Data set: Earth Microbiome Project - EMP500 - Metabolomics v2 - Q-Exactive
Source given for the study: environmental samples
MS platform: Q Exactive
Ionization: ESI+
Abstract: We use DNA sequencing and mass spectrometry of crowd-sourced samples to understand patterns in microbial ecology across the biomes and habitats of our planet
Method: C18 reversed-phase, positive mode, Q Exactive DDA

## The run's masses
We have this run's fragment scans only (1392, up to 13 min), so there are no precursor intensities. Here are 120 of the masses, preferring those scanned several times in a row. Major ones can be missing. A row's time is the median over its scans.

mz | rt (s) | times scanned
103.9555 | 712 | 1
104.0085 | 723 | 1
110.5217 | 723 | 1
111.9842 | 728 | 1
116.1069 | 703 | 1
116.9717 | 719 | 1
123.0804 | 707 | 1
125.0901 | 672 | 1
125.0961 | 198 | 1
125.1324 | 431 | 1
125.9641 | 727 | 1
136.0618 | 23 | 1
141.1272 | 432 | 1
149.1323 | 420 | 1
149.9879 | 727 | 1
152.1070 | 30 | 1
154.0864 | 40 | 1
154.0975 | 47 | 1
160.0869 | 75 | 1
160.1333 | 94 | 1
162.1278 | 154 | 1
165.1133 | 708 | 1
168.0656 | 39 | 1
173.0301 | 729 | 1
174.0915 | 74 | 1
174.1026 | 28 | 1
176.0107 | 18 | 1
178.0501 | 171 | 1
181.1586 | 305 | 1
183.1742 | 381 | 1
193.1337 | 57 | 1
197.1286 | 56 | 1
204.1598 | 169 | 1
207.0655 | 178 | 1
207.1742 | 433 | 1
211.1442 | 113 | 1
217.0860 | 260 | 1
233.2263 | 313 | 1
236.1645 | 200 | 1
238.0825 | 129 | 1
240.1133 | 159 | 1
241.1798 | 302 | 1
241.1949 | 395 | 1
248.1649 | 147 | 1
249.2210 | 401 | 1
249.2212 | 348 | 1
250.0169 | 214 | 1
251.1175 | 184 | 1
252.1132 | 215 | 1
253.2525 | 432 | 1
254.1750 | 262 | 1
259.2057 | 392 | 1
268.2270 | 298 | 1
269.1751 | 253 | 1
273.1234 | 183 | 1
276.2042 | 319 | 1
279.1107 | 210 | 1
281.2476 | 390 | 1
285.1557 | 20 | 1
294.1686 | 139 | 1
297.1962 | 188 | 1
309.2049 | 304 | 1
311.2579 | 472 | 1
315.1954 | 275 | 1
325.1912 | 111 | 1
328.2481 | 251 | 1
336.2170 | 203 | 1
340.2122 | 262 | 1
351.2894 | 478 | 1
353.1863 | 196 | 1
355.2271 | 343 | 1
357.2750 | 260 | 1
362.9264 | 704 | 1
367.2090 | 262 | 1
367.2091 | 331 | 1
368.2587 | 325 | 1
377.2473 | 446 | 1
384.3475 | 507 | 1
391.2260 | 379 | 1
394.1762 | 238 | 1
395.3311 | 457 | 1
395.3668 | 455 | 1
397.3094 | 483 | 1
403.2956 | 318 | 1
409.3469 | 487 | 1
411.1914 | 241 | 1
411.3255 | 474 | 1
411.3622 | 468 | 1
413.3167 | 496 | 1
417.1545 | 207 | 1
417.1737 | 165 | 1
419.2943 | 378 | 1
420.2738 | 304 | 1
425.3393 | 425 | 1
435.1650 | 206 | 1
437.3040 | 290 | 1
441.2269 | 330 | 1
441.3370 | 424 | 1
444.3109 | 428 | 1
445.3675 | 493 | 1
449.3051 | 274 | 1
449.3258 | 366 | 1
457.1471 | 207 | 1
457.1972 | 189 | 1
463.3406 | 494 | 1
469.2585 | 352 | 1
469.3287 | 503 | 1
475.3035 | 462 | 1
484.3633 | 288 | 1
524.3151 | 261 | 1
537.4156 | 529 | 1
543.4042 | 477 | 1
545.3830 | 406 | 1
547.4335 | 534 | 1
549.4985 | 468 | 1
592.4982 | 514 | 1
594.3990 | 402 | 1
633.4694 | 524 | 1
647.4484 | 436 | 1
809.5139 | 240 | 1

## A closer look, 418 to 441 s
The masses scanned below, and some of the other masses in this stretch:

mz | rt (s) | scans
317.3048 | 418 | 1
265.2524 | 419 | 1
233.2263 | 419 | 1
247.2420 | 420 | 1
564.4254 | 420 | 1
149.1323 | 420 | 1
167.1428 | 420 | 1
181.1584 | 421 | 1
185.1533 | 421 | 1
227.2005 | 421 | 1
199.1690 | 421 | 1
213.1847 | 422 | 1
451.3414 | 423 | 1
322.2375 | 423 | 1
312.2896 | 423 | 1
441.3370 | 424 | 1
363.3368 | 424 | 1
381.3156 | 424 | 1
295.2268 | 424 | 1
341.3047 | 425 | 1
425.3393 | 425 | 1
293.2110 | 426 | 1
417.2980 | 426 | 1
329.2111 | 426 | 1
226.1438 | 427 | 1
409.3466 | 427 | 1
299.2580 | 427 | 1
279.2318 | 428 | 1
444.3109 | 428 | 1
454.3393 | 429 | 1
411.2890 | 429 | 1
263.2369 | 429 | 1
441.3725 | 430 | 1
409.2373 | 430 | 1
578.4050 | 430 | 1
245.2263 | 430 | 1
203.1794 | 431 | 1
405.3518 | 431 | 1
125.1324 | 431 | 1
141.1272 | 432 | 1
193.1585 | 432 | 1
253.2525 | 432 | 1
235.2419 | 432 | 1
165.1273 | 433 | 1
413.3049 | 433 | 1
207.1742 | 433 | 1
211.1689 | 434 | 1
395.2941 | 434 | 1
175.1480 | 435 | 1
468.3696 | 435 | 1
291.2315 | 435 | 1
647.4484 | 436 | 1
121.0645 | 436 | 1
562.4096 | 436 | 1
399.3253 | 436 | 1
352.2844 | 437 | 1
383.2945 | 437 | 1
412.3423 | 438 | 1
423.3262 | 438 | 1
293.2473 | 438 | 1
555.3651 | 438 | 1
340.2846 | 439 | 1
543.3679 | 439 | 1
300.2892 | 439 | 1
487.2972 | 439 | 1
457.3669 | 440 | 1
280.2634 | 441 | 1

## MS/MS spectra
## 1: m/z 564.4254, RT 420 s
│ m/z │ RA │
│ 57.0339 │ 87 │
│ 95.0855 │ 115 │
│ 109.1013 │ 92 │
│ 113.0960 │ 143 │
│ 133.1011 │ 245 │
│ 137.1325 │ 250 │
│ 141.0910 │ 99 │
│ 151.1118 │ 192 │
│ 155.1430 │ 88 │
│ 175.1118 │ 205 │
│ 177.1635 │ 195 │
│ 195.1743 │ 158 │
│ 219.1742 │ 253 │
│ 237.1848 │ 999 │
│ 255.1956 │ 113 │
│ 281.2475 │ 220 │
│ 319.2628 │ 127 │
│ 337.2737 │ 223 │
Ion formula C33H58NO6+; adduct and structure open. Confidence 0.93.
Fragment ions:
  337.2737 C21H37O3+
  319.2628 C21H35O2+
  281.2475 C18H33O2+
  255.1956 C15H27O3+
  237.1848 C15H25O2+
  219.1742 C15H23O+
  195.1743 C13H23O+
  177.1635 C13H21+
  175.1118 C12H15O+
  155.1430 C10H19O+
  151.1118 C10H15O+
  141.0910 C8H13O2+
  137.1325 C10H17+
  133.1011 C10H13+
  113.0960 C7H13O+
  109.1013 C8H13+
  95.0855 C7H11+
  57.0339 C3H5O+

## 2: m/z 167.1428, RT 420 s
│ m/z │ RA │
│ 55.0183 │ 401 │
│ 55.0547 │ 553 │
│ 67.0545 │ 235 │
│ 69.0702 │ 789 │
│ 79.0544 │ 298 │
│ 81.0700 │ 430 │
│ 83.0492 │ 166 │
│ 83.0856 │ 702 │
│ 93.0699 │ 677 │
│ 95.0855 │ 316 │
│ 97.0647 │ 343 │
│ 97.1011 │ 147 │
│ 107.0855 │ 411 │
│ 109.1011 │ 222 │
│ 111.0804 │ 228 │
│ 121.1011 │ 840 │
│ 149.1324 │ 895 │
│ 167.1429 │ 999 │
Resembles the [M+H-2H2O]+ spectrum of 10-Hydroxydecanoic acid (O=C(O)CCCCCCCCCO, m/z 153.1274); the precursor differs by +CH2. That gives C11H19O+. Reads as one more CH2 (methylated form or homolog). Treat the relationship as a lead only.
Fragment ions:
  167.1429 precursor
  149.1324 C11H17+ (H2O lost)
  111.0804 C7H11O+ (C4H8 lost)
  109.1011 C8H13+ (C3H6O lost)
  107.0855 C8H11+ (C3H8O lost)
  97.1011 C7H13+ (C4H6O lost)
  97.0647 C6H9O+ (C5H10 lost)
  95.0855 C7H11+ (C4H8O lost)
  93.0699 C7H9+ (C4H10O lost)
  83.0856 C6H11+ (C5H8O lost)
  83.0492 C5H7O+ (C6H12 lost)
  81.0700 C6H9+ (C5H10O lost)
  79.0544 C6H7+ (C5H12O lost)
  69.0702 C5H9+ (C6H10O lost)
  67.0545 C5H7+ (C6H12O lost)
  55.0547 C4H7+ (C7H12O lost)
  55.0183 C3H3O+ (C8H16 lost)

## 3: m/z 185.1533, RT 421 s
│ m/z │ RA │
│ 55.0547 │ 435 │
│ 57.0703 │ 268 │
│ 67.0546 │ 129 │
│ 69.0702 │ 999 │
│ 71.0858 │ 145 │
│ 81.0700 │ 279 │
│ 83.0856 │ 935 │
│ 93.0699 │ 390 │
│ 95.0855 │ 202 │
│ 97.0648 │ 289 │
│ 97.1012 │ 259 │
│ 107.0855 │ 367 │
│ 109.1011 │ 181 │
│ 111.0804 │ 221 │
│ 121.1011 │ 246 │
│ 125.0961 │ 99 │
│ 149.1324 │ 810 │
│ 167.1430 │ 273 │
Likely delta-Undecalactone, CCCCCCC1CCCC(=O)O1 or a close isomer (C11H20O2, [M+H]+). Confidence 0.80.
Structure candidates, most likely first:
  delta-Undecalactone, CCCCCCC1CCCC(=O)O1 as [M+H]+ 25%
  11-hydroxyundecanoic acid, O=C(O)CCCCCCCCCCO as [M+H-H2O]+ 6%
  CCCCCCC1(C)CCC(=O)O1 as [M+H]+ 4%
  other 65%
Fragment ions:
  167.1430 C11H19O+ (H2O lost)
  149.1324 C11H17+ (2 H2O lost)
  125.0961 C8H13O+ (C3H8O lost)
  111.0804 C7H11O+ (C4H10O lost)
  109.1011 C8H13+ (C3H8O2 lost)
  107.0855 C8H11+
  97.1012 C7H13+ (C4H8O2 lost)
  97.0648 C6H9O+ (C5H12O lost)
  95.0855 C7H11+ (C4H10O2 lost)
  93.0699 C7H9+
  83.0856 C6H11+ (C5H10O2 lost)
  81.0700 C6H9+ (C5H12O2 lost)
  71.0858 C5H11+ (C6H10O2 lost)
  69.0702 C5H9+ (C6H12O2 lost)
  67.0546 C5H7+ (C6H14O2 lost)
  57.0703 C4H9+ (C7H12O2 lost)
  55.0547 C4H7+ (C7H14O2 lost)

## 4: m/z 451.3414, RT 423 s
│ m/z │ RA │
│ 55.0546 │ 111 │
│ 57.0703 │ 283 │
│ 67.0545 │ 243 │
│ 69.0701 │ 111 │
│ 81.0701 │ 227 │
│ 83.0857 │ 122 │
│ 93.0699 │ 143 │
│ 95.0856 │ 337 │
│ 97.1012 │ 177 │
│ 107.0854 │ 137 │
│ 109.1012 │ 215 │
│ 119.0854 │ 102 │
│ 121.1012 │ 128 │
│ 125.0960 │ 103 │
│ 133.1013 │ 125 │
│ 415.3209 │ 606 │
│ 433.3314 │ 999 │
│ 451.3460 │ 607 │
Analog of Isomuronic acid (CC(=O)CCCCCCCCCCCCCC1OC(=O)C(C)=C1C(=O)O); mass difference +84.0939, +C6H12. Formula C27H46O5, [M+H]+. The link is tentative.
Fragment ions:
  451.3460 precursor
  433.3314 C27H45O4+ (H2O lost)
  415.3209 C27H43O3+ (2 H2O lost)
  133.1013 C10H13+
  119.0854 C9H11+
  109.1012 C8H13+
  107.0854 C8H11+
  97.1012 C7H13+
  95.0856 C7H11+
  93.0699 C7H9+
  83.0857 C6H11+
  81.0701 C6H9+
  69.0701 C5H9+
  67.0545 C5H7+
  55.0546 C4H7+

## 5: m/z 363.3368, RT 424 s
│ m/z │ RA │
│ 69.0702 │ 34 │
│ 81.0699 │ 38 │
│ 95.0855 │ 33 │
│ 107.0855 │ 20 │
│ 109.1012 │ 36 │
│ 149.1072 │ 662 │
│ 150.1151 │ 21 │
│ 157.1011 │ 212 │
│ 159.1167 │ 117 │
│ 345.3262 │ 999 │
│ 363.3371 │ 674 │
C23H43N2O+; most likely C23H42N2O as [M+H]+. No structure assigned. Confidence 0.93.
Fragment ions:
  363.3371 precursor
  345.3262 C23H41N2+ (H2O lost)
  159.1167 C12H15+
  157.1011 C12H13+
  149.1072 C9H13N2+

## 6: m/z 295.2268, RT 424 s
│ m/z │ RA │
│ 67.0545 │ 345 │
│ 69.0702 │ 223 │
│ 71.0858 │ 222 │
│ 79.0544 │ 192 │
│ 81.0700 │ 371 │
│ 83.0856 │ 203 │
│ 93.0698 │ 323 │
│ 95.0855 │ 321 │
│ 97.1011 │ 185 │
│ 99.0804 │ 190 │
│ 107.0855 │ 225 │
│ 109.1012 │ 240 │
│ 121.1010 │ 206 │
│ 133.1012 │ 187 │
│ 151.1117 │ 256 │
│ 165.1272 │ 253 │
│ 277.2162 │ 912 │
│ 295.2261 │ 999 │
Tentatively the lipid FA 18:3;O (C18H30O3, [M+H]+). Confidence 0.55.
Fragment ions:
  295.2261 precursor
  277.2162 C18H29O2+ (H2O lost)
  165.1272 C11H17O+ (C7H14O2 lost)
  151.1117 C10H15O+ (C8H16O2 lost)
  133.1012 C10H13+ (C8H18O3 lost)
  109.1012 C8H13+ (C10H18O3 lost)
  107.0855 C8H11+ (C10H20O3 lost)
  99.0804 C6H11O+ (C12H20O2 lost)
  97.1011 C7H13+ (C11H18O3 lost)
  95.0855 C7H11+
  93.0698 C7H9+
  83.0856 C6H11+
  81.0700 C6H9+
  79.0544 C6H7+
  71.0858 C5H11+
  69.0702 C5H9+
  67.0545 C5H7+

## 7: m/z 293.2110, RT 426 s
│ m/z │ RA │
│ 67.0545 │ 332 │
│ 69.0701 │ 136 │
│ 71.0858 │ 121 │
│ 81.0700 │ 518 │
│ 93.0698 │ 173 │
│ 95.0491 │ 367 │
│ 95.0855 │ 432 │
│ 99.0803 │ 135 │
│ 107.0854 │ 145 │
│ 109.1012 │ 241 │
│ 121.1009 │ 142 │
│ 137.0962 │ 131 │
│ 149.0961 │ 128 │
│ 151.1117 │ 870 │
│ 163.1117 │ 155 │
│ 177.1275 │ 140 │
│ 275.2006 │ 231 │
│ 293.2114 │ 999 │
Ion formula C18H29O3+; adduct and structure open. Confidence 1.00.
Fragment ions:
  293.2114 precursor
  275.2006 C18H27O2+ (H2O lost)
  177.1275 C12H17O+ (C6H12O2 lost)
  163.1117 C11H15O+ (C7H14O2 lost)
  151.1117 C10H15O+ (C8H14O2 lost)
  149.0961 C10H13O+ (C8H16O2 lost)
  137.0962 C9H13O+ (C9H16O2 lost)
  109.1012 C8H13+ (C10H16O3 lost)
  107.0854 C8H11+ (C10H18O3 lost)
  99.0803 C6H11O+ (C12H18O2 lost)
  95.0855 C7H11+ (C11H18O3 lost)
  95.0491 C6H7O+ (C12H22O2 lost)
  93.0698 C7H9+
  81.0700 C6H9+
  71.0858 C5H11+
  69.0701 C5H9+
  67.0545 C5H7+

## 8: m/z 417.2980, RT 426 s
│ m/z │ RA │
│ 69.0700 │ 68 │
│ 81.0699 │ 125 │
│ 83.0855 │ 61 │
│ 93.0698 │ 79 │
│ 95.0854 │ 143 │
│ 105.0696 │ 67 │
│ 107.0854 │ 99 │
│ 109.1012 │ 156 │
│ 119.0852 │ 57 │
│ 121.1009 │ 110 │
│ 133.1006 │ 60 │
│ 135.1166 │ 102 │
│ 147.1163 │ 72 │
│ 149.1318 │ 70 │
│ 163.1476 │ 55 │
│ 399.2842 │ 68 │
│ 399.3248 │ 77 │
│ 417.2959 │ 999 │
C24H42NaO4+; most likely C24H42O4 as [M+Na]+. No structure assigned. Confidence 0.74.
Fragment ions:
  417.2959 precursor
  163.1476 C12H19+
  149.1318 C11H17+
  147.1163 C11H15+
  135.1166 C10H15+
  133.1006 C10H13+
  119.0852 C9H11+
  109.1012 C8H13+
  107.0854 C8H11+
  105.0696 C8H9+
  95.0854 C7H11+
  93.0698 C7H9+
  83.0855 C6H11+
  81.0699 C6H9+
  69.0700 C5H9+

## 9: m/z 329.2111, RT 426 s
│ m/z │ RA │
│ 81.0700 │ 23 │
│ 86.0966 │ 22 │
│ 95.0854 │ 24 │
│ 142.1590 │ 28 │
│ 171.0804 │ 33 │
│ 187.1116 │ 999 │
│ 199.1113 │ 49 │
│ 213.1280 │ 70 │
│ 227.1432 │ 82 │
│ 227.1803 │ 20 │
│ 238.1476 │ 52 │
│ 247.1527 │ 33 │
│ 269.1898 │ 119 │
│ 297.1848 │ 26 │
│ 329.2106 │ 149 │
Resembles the [M+H]+ spectrum of 1,4a-dimethyl-9-oxo-7-propan-2-yl-3,4,10,10a-tetrahydro-2H-phenanthrene-1-carboxylic acid (CC(C)c1ccc2c(c1)C(=O)CC1C(C)(C(=O)O)CCCC21C, m/z 315.1955); the precursor differs by +CH2. So [M+H]+ of C21H28O3. Treat the relationship as a lead only.
Fragment ions:
  329.2106 precursor
  269.1898 C19H25O+ (C2H4O2 lost)
  227.1803 C17H23+ (C4H6O3 lost)
  227.1432 C16H19O+ (C5H10O2 lost)
  213.1280 C15H17O+ (C6H12O2 lost)
  199.1113 C14H15O+ (C7H14O2 lost)
  187.1116 C13H15O+ (C8H14O2 lost)
  171.0804 C12H11O+ (C9H18O2 lost)

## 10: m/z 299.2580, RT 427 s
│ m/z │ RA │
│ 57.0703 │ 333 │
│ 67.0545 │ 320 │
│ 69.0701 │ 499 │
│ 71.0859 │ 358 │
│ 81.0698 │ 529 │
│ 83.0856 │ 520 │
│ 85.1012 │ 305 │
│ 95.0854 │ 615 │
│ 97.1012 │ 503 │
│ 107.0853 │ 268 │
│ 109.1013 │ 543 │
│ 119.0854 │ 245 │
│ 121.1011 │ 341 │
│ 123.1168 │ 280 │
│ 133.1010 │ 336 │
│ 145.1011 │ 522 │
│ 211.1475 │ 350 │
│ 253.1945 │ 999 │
Ion formula C18H35O3+; adduct and structure open. Confidence 1.00.
Structure candidates for C18H34O3 [M+H]+, most likely first:
  FA 18:1+1O, CCCCCCCCC1OC1CCCCCCCC(=O)O 11%
  10-Oxooctadecanoic acid, CCCCCCCCC(=O)CCCCCCCCC(=O)O 4%
  other 85%
Fragment ions:
  145.1011 C11H13+
  133.1010 C10H13+
  123.1168 C9H15+ (C9H20O3 lost)
  119.0854 C9H11+
  109.1013 C8H13+ (C10H22O3 lost)
  107.0853 C8H11+
  97.1012 C7H13+
  95.0854 C7H11+
  85.1012 C6H13+
  83.0856 C6H11+
  81.0698 C6H9+
  71.0859 C5H11+
  69.0701 C5H9+
  67.0545 C5H7+
  57.0703 C4H9+

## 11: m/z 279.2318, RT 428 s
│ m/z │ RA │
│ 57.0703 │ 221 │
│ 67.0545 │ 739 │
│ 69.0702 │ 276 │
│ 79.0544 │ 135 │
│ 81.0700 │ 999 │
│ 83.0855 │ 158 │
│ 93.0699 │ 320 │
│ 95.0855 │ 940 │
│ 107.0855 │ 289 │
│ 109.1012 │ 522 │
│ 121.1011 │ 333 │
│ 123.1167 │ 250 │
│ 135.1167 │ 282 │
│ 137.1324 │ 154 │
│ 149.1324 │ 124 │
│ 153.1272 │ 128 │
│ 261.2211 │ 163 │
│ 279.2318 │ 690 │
Ion formula C18H31O2+; adduct and structure open. Confidence 1.00. Class: Fatty Acyls.
Fragment ions:
  279.2318 precursor
  261.2211 C18H29O+ (H2O lost)
  153.1272 C10H17O+ (C8H14O lost)
  149.1324 C11H17+ (C7H14O2 lost)
  137.1324 C10H17+ (C8H14O2 lost)
  135.1167 C10H15+ (C8H16O2 lost)
  123.1167 C9H15+ (C9H16O2 lost)
  109.1012 C8H13+ (C10H18O2 lost)
  107.0855 C8H11+ (C10H20O2 lost)
  95.0855 C7H11+ (C11H20O2 lost)
  93.0699 C7H9+ (C11H22O2 lost)
  83.0855 C6H11+ (C12H20O2 lost)
  81.0700 C6H9+ (C12H22O2 lost)
  79.0544 C6H7+
  69.0702 C5H9+
  67.0545 C5H7+
  57.0703 C4H9+

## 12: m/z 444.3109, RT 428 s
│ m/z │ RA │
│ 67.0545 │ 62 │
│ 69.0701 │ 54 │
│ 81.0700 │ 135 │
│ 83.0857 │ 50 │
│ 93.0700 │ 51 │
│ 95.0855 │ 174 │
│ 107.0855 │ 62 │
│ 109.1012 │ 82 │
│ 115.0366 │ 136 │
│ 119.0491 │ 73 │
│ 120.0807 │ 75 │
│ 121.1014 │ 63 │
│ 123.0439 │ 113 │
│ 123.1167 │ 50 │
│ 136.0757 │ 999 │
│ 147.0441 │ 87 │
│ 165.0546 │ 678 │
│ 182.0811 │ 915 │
Tentatively the lipid FA 18:2 amide of tyrosine (C27H41NO4, [M+H]+). Confidence 0.58.
Fragment ions:
  182.0811 C9H12NO3+
  165.0546 C9H9O3+
  147.0441 C9H7O2+
  136.0757 C8H10NO+
  123.1167 C9H15+
  123.0439 C7H7O2+
  120.0807 C8H10N+
  119.0491 C8H7O+
  109.1012 C8H13+
  107.0855 C8H11+
  95.0855 C7H11+
  93.0700 C7H9+
  83.0857 C6H11+
  81.0700 C6H9+
  69.0701 C5H9+
  67.0545 C5H7+

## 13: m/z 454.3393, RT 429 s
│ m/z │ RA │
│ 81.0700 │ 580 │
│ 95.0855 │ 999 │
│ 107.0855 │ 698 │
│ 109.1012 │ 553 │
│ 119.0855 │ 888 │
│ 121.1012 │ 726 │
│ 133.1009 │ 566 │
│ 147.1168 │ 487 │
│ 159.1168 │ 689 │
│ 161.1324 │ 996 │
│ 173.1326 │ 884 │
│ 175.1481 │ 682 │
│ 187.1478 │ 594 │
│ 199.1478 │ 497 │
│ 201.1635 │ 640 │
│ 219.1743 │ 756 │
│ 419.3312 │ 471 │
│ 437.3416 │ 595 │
Ion formula C30H45O3+; adduct and structure open. The selected precursor is its M+1 isotope peak. Confidence 0.95.

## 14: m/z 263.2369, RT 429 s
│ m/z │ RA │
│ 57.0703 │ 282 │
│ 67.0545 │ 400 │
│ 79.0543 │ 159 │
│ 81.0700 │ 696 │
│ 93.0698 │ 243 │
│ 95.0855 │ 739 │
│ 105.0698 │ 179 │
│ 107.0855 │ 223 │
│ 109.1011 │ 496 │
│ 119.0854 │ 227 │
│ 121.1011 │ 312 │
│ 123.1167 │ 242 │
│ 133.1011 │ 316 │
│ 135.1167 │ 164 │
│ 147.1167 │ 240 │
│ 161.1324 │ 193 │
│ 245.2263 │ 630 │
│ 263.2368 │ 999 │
Ion formula C18H31O+; adduct and structure open. Confidence 1.00. Class: Fatty Acyls.
Fragment ions:
  263.2368 precursor
  245.2263 C18H29+ (H2O lost)
  161.1324 C12H17+ (C6H14O lost)
  147.1167 C11H15+ (C7H16O lost)
  135.1167 C10H15+ (C8H16O lost)
  133.1011 C10H13+ (C8H18O lost)
  123.1167 C9H15+ (C9H16O lost)
  119.0854 C9H11+ (C9H20O lost)
  109.1011 C8H13+ (C10H18O lost)
  107.0855 C8H11+ (C10H20O lost)
  105.0698 C8H9+ (C10H22O lost)
  95.0855 C7H11+ (C11H20O lost)
  93.0698 C7H9+ (C11H22O lost)
  81.0700 C6H9+ (C12H22O lost)
  79.0543 C6H7+ (C12H24O lost)
  67.0545 C5H7+ (C13H24O lost)
  57.0703 C4H9+

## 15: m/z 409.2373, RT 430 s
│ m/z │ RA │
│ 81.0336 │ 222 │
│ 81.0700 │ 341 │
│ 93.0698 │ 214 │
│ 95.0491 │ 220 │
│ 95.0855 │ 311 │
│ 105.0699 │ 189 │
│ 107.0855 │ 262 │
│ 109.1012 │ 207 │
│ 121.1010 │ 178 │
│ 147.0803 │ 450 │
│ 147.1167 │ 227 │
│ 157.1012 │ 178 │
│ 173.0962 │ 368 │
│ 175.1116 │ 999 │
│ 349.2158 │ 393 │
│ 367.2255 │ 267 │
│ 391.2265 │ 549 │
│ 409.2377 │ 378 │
Best ion formula, uncertain: C26H33O4+. Confidence 0.88.
Fragment ions:
  409.2377 precursor
  391.2265 C26H31O3+ (H2O lost)
  367.2255 C24H31O3+ (C2H2O lost)
  349.2158 C24H29O2+ (C2H4O2 lost)
  175.1116 C12H15O+
  173.0962 C12H13O+
  157.1012 C12H13+
  147.1167 C11H15+
  147.0803 C10H11O+
  109.1012 C8H13+
  107.0855 C8H11+
  105.0699 C8H9+
  95.0855 C7H11+
  95.0491 C6H7O+
  93.0698 C7H9+
  81.0700 C6H9+
  81.0336 C5H5O+

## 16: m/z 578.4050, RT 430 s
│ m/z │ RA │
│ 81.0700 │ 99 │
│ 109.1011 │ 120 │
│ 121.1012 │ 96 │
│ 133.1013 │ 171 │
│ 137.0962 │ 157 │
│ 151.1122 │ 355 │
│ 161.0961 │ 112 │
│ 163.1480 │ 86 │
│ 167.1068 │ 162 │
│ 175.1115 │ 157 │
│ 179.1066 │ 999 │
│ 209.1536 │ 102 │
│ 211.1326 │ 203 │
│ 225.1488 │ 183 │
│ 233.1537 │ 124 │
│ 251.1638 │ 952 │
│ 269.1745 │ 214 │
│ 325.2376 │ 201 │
Best ion formula, uncertain: C33H56NO7+. Confidence 0.83.
Fragment ions:
  325.2376 C19H33O4+
  269.1745 C15H25O4+
  251.1638 C15H23O3+
  233.1537 C15H21O2+
  225.1488 C13H21O3+
  211.1326 C12H19O3+
  209.1536 C13H21O2+
  179.1066 C11H15O2+
  175.1115 C12H15O+
  167.1068 C10H15O2+
  163.1480 C12H19+
  161.0961 C11H13O+
  151.1122 C10H15O+
  137.0962 C9H13O+
  133.1013 C10H13+
  109.1011 C8H13+
  81.0700 C6H9+

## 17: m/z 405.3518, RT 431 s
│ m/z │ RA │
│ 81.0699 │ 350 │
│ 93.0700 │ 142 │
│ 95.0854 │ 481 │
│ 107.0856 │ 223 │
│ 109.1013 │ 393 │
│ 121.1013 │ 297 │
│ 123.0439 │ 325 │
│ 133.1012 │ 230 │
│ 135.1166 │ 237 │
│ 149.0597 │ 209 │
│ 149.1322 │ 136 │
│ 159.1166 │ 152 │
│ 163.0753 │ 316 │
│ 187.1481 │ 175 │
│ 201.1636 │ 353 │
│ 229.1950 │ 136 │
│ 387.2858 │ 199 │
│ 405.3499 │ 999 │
Best ion formula, uncertain: C30H45+. Confidence 0.55.
Fragment ions:
  405.3499 precursor
  229.1950 C17H25+ (C13H20 lost)
  201.1636 C15H21+
  187.1481 C14H19+
  159.1166 C12H15+
  149.1322 C11H17+
  135.1166 C10H15+
  133.1012 C10H13+
  109.1013 C8H13+
  107.0856 C8H11+
  95.0854 C7H11+
  93.0700 C7H9+
  81.0699 C6H9+

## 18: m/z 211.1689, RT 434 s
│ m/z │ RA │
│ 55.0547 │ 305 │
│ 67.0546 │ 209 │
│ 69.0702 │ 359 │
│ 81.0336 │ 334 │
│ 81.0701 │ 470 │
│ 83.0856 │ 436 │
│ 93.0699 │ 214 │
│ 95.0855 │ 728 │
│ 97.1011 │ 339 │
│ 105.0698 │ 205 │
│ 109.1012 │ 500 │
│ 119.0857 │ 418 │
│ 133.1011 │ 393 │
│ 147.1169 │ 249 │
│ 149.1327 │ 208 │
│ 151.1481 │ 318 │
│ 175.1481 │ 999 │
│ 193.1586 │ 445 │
Probably FA 13:1;O, C13H24O3, as [M+H-H2O]+. Confidence 0.73.
Fragment ions:
  193.1586 C13H21O+ (H2O lost)
  175.1481 C13H19+ (2 H2O lost)
  151.1481 C11H19+ (C2H4O2 lost)
  149.1327 C11H17+ (C2H6O2 lost)
  147.1169 C11H15+
  133.1011 C10H13+
  109.1012 C8H13+ (C5H10O2 lost)
  105.0698 C8H9+
  97.1011 C7H13+ (C6H10O2 lost)
  95.0855 C7H11+ (C6H12O2 lost)
  93.0699 C7H9+ (C6H14O2 lost)
  83.0856 C6H11+ (C7H12O2 lost)
  81.0701 C6H9+ (C7H14O2 lost)
  81.0336 C5H5O+ (C8H18O lost)
  69.0702 C5H9+ (C8H14O2 lost)
  67.0546 C5H7+ (C8H16O2 lost)
  55.0547 C4H7+ (C9H16O2 lost)

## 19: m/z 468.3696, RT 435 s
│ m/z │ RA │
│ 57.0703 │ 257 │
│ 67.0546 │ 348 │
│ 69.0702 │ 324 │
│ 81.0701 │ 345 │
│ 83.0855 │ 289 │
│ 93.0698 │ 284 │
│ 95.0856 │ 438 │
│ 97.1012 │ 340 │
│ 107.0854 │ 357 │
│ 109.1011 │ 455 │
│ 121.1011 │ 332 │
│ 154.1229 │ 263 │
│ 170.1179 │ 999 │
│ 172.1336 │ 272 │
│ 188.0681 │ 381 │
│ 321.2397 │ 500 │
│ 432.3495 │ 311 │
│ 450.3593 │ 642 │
Losses from the precursor: H2O to 450.3593, 2 H2O to 432.3495. By mass alone: 172.1336 C9H18NO2+, 170.1179 C9H16NO2+, 154.1229 C9H16NO+, 109.1011 C8H13+, 107.0854 C8H11+, 97.1012 C7H13+, 95.0856 C7H11+, 93.0698 C7H9+, 83.0855 C6H11+, 81.0701 C6H9+, 69.0702 C5H9+, 67.0546 C5H7+, 57.0703 C4H9+. Formula: undetermined. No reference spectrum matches.

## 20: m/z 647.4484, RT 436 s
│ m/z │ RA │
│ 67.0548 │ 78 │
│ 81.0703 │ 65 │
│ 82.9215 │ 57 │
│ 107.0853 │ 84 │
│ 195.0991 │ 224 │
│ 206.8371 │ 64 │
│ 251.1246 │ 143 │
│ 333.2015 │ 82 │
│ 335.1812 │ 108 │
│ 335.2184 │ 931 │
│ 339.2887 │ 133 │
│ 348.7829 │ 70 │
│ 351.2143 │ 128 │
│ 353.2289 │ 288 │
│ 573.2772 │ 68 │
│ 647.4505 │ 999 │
Best ion formula, uncertain: C36H64NaO8+. Confidence 0.54.
Fragment ions:
  647.4505 precursor
  353.2289 C18H34NaO5+
  351.2143 C18H32NaO5+
  339.2887 C21H39O3+
  335.2184 C18H32NaO4+
  251.1246 C12H20NaO4+
  195.0991 C9H16NaO3+
  107.0853 C8H11+
  81.0703 C6H9+
  67.0548 C5H7+

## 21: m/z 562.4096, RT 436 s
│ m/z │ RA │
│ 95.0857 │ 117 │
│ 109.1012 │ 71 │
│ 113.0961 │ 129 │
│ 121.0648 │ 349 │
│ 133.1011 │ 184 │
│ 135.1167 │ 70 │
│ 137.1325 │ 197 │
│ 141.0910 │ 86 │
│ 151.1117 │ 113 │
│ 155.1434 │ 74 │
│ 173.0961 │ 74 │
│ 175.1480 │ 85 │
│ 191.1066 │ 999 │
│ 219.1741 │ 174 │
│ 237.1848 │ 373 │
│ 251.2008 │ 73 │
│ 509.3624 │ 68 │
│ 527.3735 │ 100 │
Ion formula C33H56NO6+; adduct and structure open. Confidence 0.98.
Fragment ions:
  527.3735 C33H51O5+ (H2O + NH3 lost)
  509.3624 C33H49O4+ (2 H2O + NH3 lost)
  251.2008 C16H27O2+
  237.1848 C15H25O2+
  219.1741 C15H23O+
  191.1066 C12H15O2+
  175.1480 C13H19+
  173.0961 C12H13O+
  155.1434 C10H19O+
  151.1117 C10H15O+
  141.0910 C8H13O2+
  137.1325 C10H17+
  135.1167 C10H15+
  133.1011 C10H13+
  121.0648 C8H9O+
  113.0961 C7H13O+
  109.1012 C8H13+
  95.0857 C7H11+

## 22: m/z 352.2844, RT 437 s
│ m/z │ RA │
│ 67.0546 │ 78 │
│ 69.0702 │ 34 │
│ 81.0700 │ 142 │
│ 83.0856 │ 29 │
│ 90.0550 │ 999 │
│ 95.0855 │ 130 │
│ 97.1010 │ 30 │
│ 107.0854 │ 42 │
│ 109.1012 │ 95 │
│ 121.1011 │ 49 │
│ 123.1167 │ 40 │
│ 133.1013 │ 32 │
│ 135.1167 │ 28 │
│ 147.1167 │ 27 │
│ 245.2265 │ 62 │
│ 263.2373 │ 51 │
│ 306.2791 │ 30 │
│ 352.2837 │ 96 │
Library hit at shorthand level: FA 18:2 amide of alanine | C21H37NO3 | [M+H]+. Compound class: N-acyl amide.
Fragment ions:
  352.2837 precursor
  263.2373 C18H31O+ (C3H7NO2 lost)
  245.2265 C18H29+ (C3H9NO3 lost)
  147.1167 C11H15+
  135.1167 C10H15+
  133.1013 C10H13+
  123.1167 C9H15+
  109.1012 C8H13+
  107.0854 C8H11+
  97.1010 C7H13+
  95.0855 C7H11+
  90.0550 C3H8NO2+
  83.0856 C6H11+
  81.0700 C6H9+
  69.0702 C5H9+
  67.0546 C5H7+

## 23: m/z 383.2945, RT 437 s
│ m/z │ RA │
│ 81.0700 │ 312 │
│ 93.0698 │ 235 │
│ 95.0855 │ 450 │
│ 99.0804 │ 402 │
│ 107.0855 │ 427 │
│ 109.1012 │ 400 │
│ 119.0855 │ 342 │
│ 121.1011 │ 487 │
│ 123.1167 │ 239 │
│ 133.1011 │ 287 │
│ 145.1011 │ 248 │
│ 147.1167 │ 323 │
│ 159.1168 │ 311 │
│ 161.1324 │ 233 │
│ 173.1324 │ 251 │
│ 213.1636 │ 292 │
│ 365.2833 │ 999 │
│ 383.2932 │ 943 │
Ion formula C26H39O2+; adduct and structure open. Confidence 1.00. Class: Steroids and steroid derivatives.
Fragment ions:
  383.2932 precursor
  365.2833 C26H37O+ (H2O lost)
  213.1636 C16H21+ (C10H18O2 lost)
  173.1324 C13H17+
  161.1324 C12H17+
  159.1168 C12H15+
  147.1167 C11H15+
  145.1011 C11H13+
  133.1011 C10H13+
  123.1167 C9H15+
  119.0855 C9H11+
  109.1012 C8H13+
  107.0855 C8H11+
  99.0804 C6H11O+
  95.0855 C7H11+
  93.0698 C7H9+
  81.0700 C6H9+

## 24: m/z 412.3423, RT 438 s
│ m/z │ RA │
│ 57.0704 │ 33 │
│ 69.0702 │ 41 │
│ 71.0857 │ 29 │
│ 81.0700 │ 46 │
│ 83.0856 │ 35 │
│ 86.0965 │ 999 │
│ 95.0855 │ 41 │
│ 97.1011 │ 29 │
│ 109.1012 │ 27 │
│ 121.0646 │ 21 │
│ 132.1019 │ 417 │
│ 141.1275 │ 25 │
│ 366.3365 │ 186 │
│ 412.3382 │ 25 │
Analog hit: a known compound | CCCCCCCCCCCCCCC(=O)NC(CC(C)C)C(=O)O | [M+H]+ | delta +56.0262 | +C3H4O. Likely C24H45NO4, observed as [M+H]+.
Fragment ions:
  412.3382 precursor
  366.3365 C23H44NO2+ (CH2O2 lost)
  141.1275 C9H17O+
  132.1019 C6H14NO2+
  109.1012 C8H13+
  97.1011 C7H13+
  95.0855 C7H11+
  86.0965 C5H12N+
  83.0856 C6H11+
  81.0700 C6H9+
  71.0857 C5H11+
  69.0702 C5H9+
  57.0704 C4H9+

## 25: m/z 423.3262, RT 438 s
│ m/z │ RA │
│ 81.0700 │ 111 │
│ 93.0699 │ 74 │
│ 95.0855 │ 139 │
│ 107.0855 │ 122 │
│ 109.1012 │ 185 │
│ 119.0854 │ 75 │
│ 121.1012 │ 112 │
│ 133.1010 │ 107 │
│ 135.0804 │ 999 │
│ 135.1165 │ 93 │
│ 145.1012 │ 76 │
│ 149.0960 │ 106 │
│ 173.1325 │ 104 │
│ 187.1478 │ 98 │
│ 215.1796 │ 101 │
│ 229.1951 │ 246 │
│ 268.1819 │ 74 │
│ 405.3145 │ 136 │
Ion formula C29H43O2+; adduct and structure open. Confidence 0.99.
Fragment ions:
  405.3145 C29H41O+ (H2O lost)
  229.1951 C17H25+ (C12H18O2 lost)
  215.1796 C16H23+
  187.1478 C14H19+
  173.1325 C13H17+
  149.0960 C10H13O+
  145.1012 C11H13+
  135.1165 C10H15+
  135.0804 C9H11O+
  133.1010 C10H13+
  119.0854 C9H11+
  109.1012 C8H13+
  107.0855 C8H11+
  95.0855 C7H11+
  93.0699 C7H9+
  81.0700 C6H9+

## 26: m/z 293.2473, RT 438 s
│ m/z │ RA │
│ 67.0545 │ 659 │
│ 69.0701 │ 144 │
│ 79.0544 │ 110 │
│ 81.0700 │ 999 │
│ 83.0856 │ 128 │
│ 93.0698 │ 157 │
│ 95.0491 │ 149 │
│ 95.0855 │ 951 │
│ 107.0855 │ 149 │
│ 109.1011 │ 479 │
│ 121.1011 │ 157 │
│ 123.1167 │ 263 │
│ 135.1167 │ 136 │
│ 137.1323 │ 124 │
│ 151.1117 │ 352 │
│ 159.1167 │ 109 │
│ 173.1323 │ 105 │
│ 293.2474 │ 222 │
Tentatively the lipid FA 18:3 methyl ester (C19H32O2, [M+H]+). Confidence 0.59.
Fragment ions:
  293.2474 precursor
  159.1167 C12H15+
  151.1117 C10H15O+ (C9H18O lost)
  137.1323 C10H17+ (C9H16O2 lost)
  135.1167 C10H15+ (C9H18O2 lost)
  123.1167 C9H15+ (C10H18O2 lost)
  109.1011 C8H13+ (C11H20O2 lost)
  107.0855 C8H11+ (C11H22O2 lost)
  95.0855 C7H11+ (C12H22O2 lost)
  95.0491 C6H7O+ (C13H26O lost)
  93.0698 C7H9+
  83.0856 C6H11+
  81.0700 C6H9+
  79.0544 C6H7+
  69.0701 C5H9+
  67.0545 C5H7+

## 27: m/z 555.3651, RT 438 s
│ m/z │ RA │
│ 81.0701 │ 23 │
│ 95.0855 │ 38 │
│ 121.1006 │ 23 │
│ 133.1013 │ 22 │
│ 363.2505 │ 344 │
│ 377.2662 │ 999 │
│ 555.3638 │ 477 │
Best ion formula, uncertain: C32H52NaO6+. A better scan would help confirm this. Confidence 0.75.
Fragment ions:
  555.3638 precursor
  377.2662 C21H38NaO4+ (C11H14O2 lost)
  363.2505 C20H36NaO4+ (C12H16O2 lost)

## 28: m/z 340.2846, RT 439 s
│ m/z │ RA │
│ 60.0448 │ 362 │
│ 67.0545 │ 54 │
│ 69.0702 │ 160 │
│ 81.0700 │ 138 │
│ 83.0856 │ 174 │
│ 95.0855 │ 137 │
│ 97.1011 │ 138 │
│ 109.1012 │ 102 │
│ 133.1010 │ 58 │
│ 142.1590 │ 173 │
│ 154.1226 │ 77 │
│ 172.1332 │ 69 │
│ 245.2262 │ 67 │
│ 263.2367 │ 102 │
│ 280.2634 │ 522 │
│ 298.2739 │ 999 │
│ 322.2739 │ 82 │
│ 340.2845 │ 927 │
C20H38NO3+; most likely C20H37NO3 as [M+H]+. No structure assigned. Confidence 0.80. Class: Fatty Acyls.
Fragment ions:
  340.2845 precursor
  322.2739 C20H36NO2+ (H2O lost)
  298.2739 C18H36NO2+ (C2H2O lost)
  280.2634 C18H34NO+ (C2H4O2 lost)
  263.2367 C18H31O+ (C2H7NO2 lost)
  245.2262 C18H29+
  172.1332 C9H18NO2+ (C11H20O lost)
  154.1226 C9H16NO+ (C11H22O2 lost)
  142.1590 C9H20N+ (C11H18O3 lost)
  133.1010 C10H13+
  109.1012 C8H13+
  97.1011 C7H13+
  95.0855 C7H11+
  83.0856 C6H11+
  81.0700 C6H9+
  69.0702 C5H9+
  67.0545 C5H7+
  60.0448 C2H6NO+

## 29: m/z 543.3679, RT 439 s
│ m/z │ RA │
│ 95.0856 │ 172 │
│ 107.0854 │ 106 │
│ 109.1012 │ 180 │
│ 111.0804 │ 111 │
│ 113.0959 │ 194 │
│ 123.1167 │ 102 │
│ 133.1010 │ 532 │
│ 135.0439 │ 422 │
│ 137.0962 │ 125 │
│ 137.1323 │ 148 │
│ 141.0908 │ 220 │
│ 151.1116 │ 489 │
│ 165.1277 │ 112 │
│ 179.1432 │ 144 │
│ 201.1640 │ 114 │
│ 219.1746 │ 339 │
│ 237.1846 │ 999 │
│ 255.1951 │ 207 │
Best ion formula, uncertain: C33H51O6+. Confidence 0.89.
Fragment ions:
  255.1951 C15H27O3+
  237.1846 C15H25O2+
  219.1746 C15H23O+
  201.1640 C15H21+
  179.1432 C12H19O+
  165.1277 C11H17O+
  151.1116 C10H15O+
  141.0908 C8H13O2+
  137.1323 C10H17+
  137.0962 C9H13O+
  135.0439 C8H7O2+
  133.1010 C10H13+
  123.1167 C9H15+
  113.0959 C7H13O+
  111.0804 C7H11O+
  109.1012 C8H13+
  107.0854 C8H11+
  95.0856 C7H11+

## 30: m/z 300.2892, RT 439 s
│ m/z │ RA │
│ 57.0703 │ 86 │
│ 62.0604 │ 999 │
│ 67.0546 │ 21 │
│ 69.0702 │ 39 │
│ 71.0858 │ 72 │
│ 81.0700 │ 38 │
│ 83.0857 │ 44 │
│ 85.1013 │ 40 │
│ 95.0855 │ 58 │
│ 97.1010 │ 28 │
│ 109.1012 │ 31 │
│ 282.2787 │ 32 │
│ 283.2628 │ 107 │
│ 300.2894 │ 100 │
[M+H]+ of Palmitoylethanolamide (C18H37NO2); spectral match. CCCCCCCCCCCCCCCC(=O)NCCO In shorthand, NAE 16:0. Chain isomers are possible. Belongs to Organic acids and derivatives > Carboximidic acids and derivatives.
Fragment ions:
  300.2894 precursor
  283.2628 C18H35O2+ (NH3 lost)
  282.2787 C18H36NO+ (H2O lost)
  109.1012 C8H13+
  97.1010 C7H13+
  95.0855 C7H11+
  85.1013 C6H13+
  83.0857 C6H11+
  81.0700 C6H9+
  71.0858 C5H11+
  69.0702 C5H9+
  67.0546 C5H7+
  62.0604 C2H8NO+
  57.0703 C4H9+

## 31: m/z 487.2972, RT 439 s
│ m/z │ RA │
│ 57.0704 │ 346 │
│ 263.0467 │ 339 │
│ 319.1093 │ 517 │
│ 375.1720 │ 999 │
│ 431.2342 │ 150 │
Tentatively CC(C)(C)c1cc2c(c(C(C)(C)C)c1)OP(=O)(O)Oc1c(cc(C(C)(C)C)cc1C(C)(C)C)C2 (C29H43O4P, [M+H]+). Confidence 0.54. Class: Organic phosphoric acids and derivatives.
Structure candidates for C29H43O4P [M+H]+, most likely first:
  CC(C)(C)c1cc2c(c(C(C)(C)C)c1)OP(=O)(O)Oc1c(cc(C(C)(C)C)cc1C(C)(C)C)C2 54%
  CC(C)(C)c1ccc2c(C(C)(C)C)c1Cc1c(C(C)(C)C)ccc(c1C(C)(C)C)OP(=O)(O)O2 4%
  COP1(=O)Oc2c(cc(C(C)(C)C)cc2C(C)(C)C)-c2cc(C(C)(C)C)cc(C(C)(C)C)c2O1 4%
  CC(C)(C)c1cc2c(c(C(C)(C)C)c1)Cc1c(cc(C(C)(C)C)cc1C(C)(C)C)OP(=O)(O)O2 4%
  other 34%
Fragment ions:
  431.2342 C25H36O4P+ (C4H8 lost)
  375.1720 C21H28O4P+ (C8H16 lost)
  319.1093 C17H20O4P+ (C12H24 lost)
  263.0467 C13H12O4P+
  57.0704 C4H9+

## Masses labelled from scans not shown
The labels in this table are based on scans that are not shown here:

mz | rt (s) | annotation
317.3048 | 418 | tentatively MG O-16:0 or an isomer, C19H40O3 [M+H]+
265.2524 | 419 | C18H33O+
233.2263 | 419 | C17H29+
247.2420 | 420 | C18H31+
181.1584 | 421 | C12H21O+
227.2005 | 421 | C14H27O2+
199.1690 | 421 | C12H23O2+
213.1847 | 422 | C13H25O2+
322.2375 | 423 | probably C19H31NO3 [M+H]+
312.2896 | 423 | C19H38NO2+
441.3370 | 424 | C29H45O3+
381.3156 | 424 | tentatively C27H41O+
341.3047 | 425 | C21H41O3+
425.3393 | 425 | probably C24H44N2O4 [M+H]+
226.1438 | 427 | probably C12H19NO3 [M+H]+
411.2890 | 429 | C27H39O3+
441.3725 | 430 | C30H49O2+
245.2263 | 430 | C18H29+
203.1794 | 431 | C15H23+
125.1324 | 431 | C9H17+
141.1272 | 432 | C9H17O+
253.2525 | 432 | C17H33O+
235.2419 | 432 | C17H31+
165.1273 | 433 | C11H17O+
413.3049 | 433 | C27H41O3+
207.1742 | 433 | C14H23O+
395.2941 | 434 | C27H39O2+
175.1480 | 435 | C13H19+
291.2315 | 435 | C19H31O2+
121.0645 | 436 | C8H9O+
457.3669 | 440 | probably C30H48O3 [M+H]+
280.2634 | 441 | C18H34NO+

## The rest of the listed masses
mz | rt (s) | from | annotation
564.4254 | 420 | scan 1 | C33H58NO6+
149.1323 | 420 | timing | probably [M+H-2H2O]+ of the molecule that gives 185.1533 (likely delta-Undecalactone or an isomer)
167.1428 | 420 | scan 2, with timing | probably [M+H-H2O]+ of the molecule that gives 185.1533 (likely delta-Undecalactone or an isomer)
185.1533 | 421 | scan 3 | likely delta-Undecalactone or an isomer, C11H20O2 [M+H]+
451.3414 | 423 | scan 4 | probably C27H46O5 [M+H]+
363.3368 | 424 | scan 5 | probably C23H42N2O [M+H]+
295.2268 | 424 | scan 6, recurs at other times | tentatively FA 18:3;O, C18H30O3 [M+H]+ (perhaps background, or a peak's tail)
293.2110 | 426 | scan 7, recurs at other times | C18H29O3+ (perhaps background, or a peak's tail)
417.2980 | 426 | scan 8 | probably C24H42O4 [M+Na]+
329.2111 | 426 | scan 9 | probably C21H28O3 [M+H]+
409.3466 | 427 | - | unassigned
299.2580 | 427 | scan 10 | C18H35O3+
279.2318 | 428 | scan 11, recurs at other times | C18H31O2+ (perhaps background, or a peak's tail)
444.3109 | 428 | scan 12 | tentatively FA 18:2 amide of tyrosine, C27H41NO4 [M+H]+
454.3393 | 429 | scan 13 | perhaps an isotope peak of C30H45O3+
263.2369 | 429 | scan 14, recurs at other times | C18H31O+ (perhaps background, or a peak's tail)
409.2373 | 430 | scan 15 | tentatively C26H33O4+
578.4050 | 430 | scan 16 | tentatively C33H56NO7+
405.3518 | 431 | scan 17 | tentatively C30H45+
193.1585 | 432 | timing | probably [M+H-2H2O]+ of the molecule that gives 211.1689 (likely FA 13:1;O)
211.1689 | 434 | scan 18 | likely FA 13:1;O, C13H24O3 [M+H-H2O]+
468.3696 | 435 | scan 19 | unassigned
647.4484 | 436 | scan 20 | tentatively C36H64NaO8+
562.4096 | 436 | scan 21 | C33H56NO6+
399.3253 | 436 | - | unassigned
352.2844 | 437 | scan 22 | putatively FA 18:2 amide of alanine, C21H37NO3 [M+H]+
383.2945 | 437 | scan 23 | C26H39O2+
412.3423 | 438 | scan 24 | probably C24H45NO4 [M+H]+
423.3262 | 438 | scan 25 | C29H43O2+
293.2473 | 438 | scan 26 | tentatively FA 18:3 methyl ester, C19H32O2 [M+H]+
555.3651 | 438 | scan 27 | tentatively C32H52NaO6+
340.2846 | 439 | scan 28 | probably C20H37NO3 [M+H]+
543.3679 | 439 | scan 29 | tentatively C33H51O6+
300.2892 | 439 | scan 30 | putatively Palmitoylethanolamide or an isomer, C18H37NO2 [M+H]+
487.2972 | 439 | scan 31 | tentatively CC(C)(C)c1cc2c(c(C(C)(C)C)c1)OP(=O)(O)Oc1c(cc(C(C)(C)C)cc1C(C)(C)C)C2, C29H43O4P [M+H]+, usually a lab contaminant

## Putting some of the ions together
- At 421 s, 3 masses probably come from one molecule, likely delta-Undecalactone or an isomer (C11H20O2): 185.1533 [M+H]+, 167.1428 [M+H-H2O]+ and 149.1323 [M+H-2H2O]+.
- At 434 s, 2 masses probably come from one molecule, likely FA 13:1;O (C13H24O3): 211.1689 [M+H-H2O]+ and 193.1585 [M+H-2H2O]+.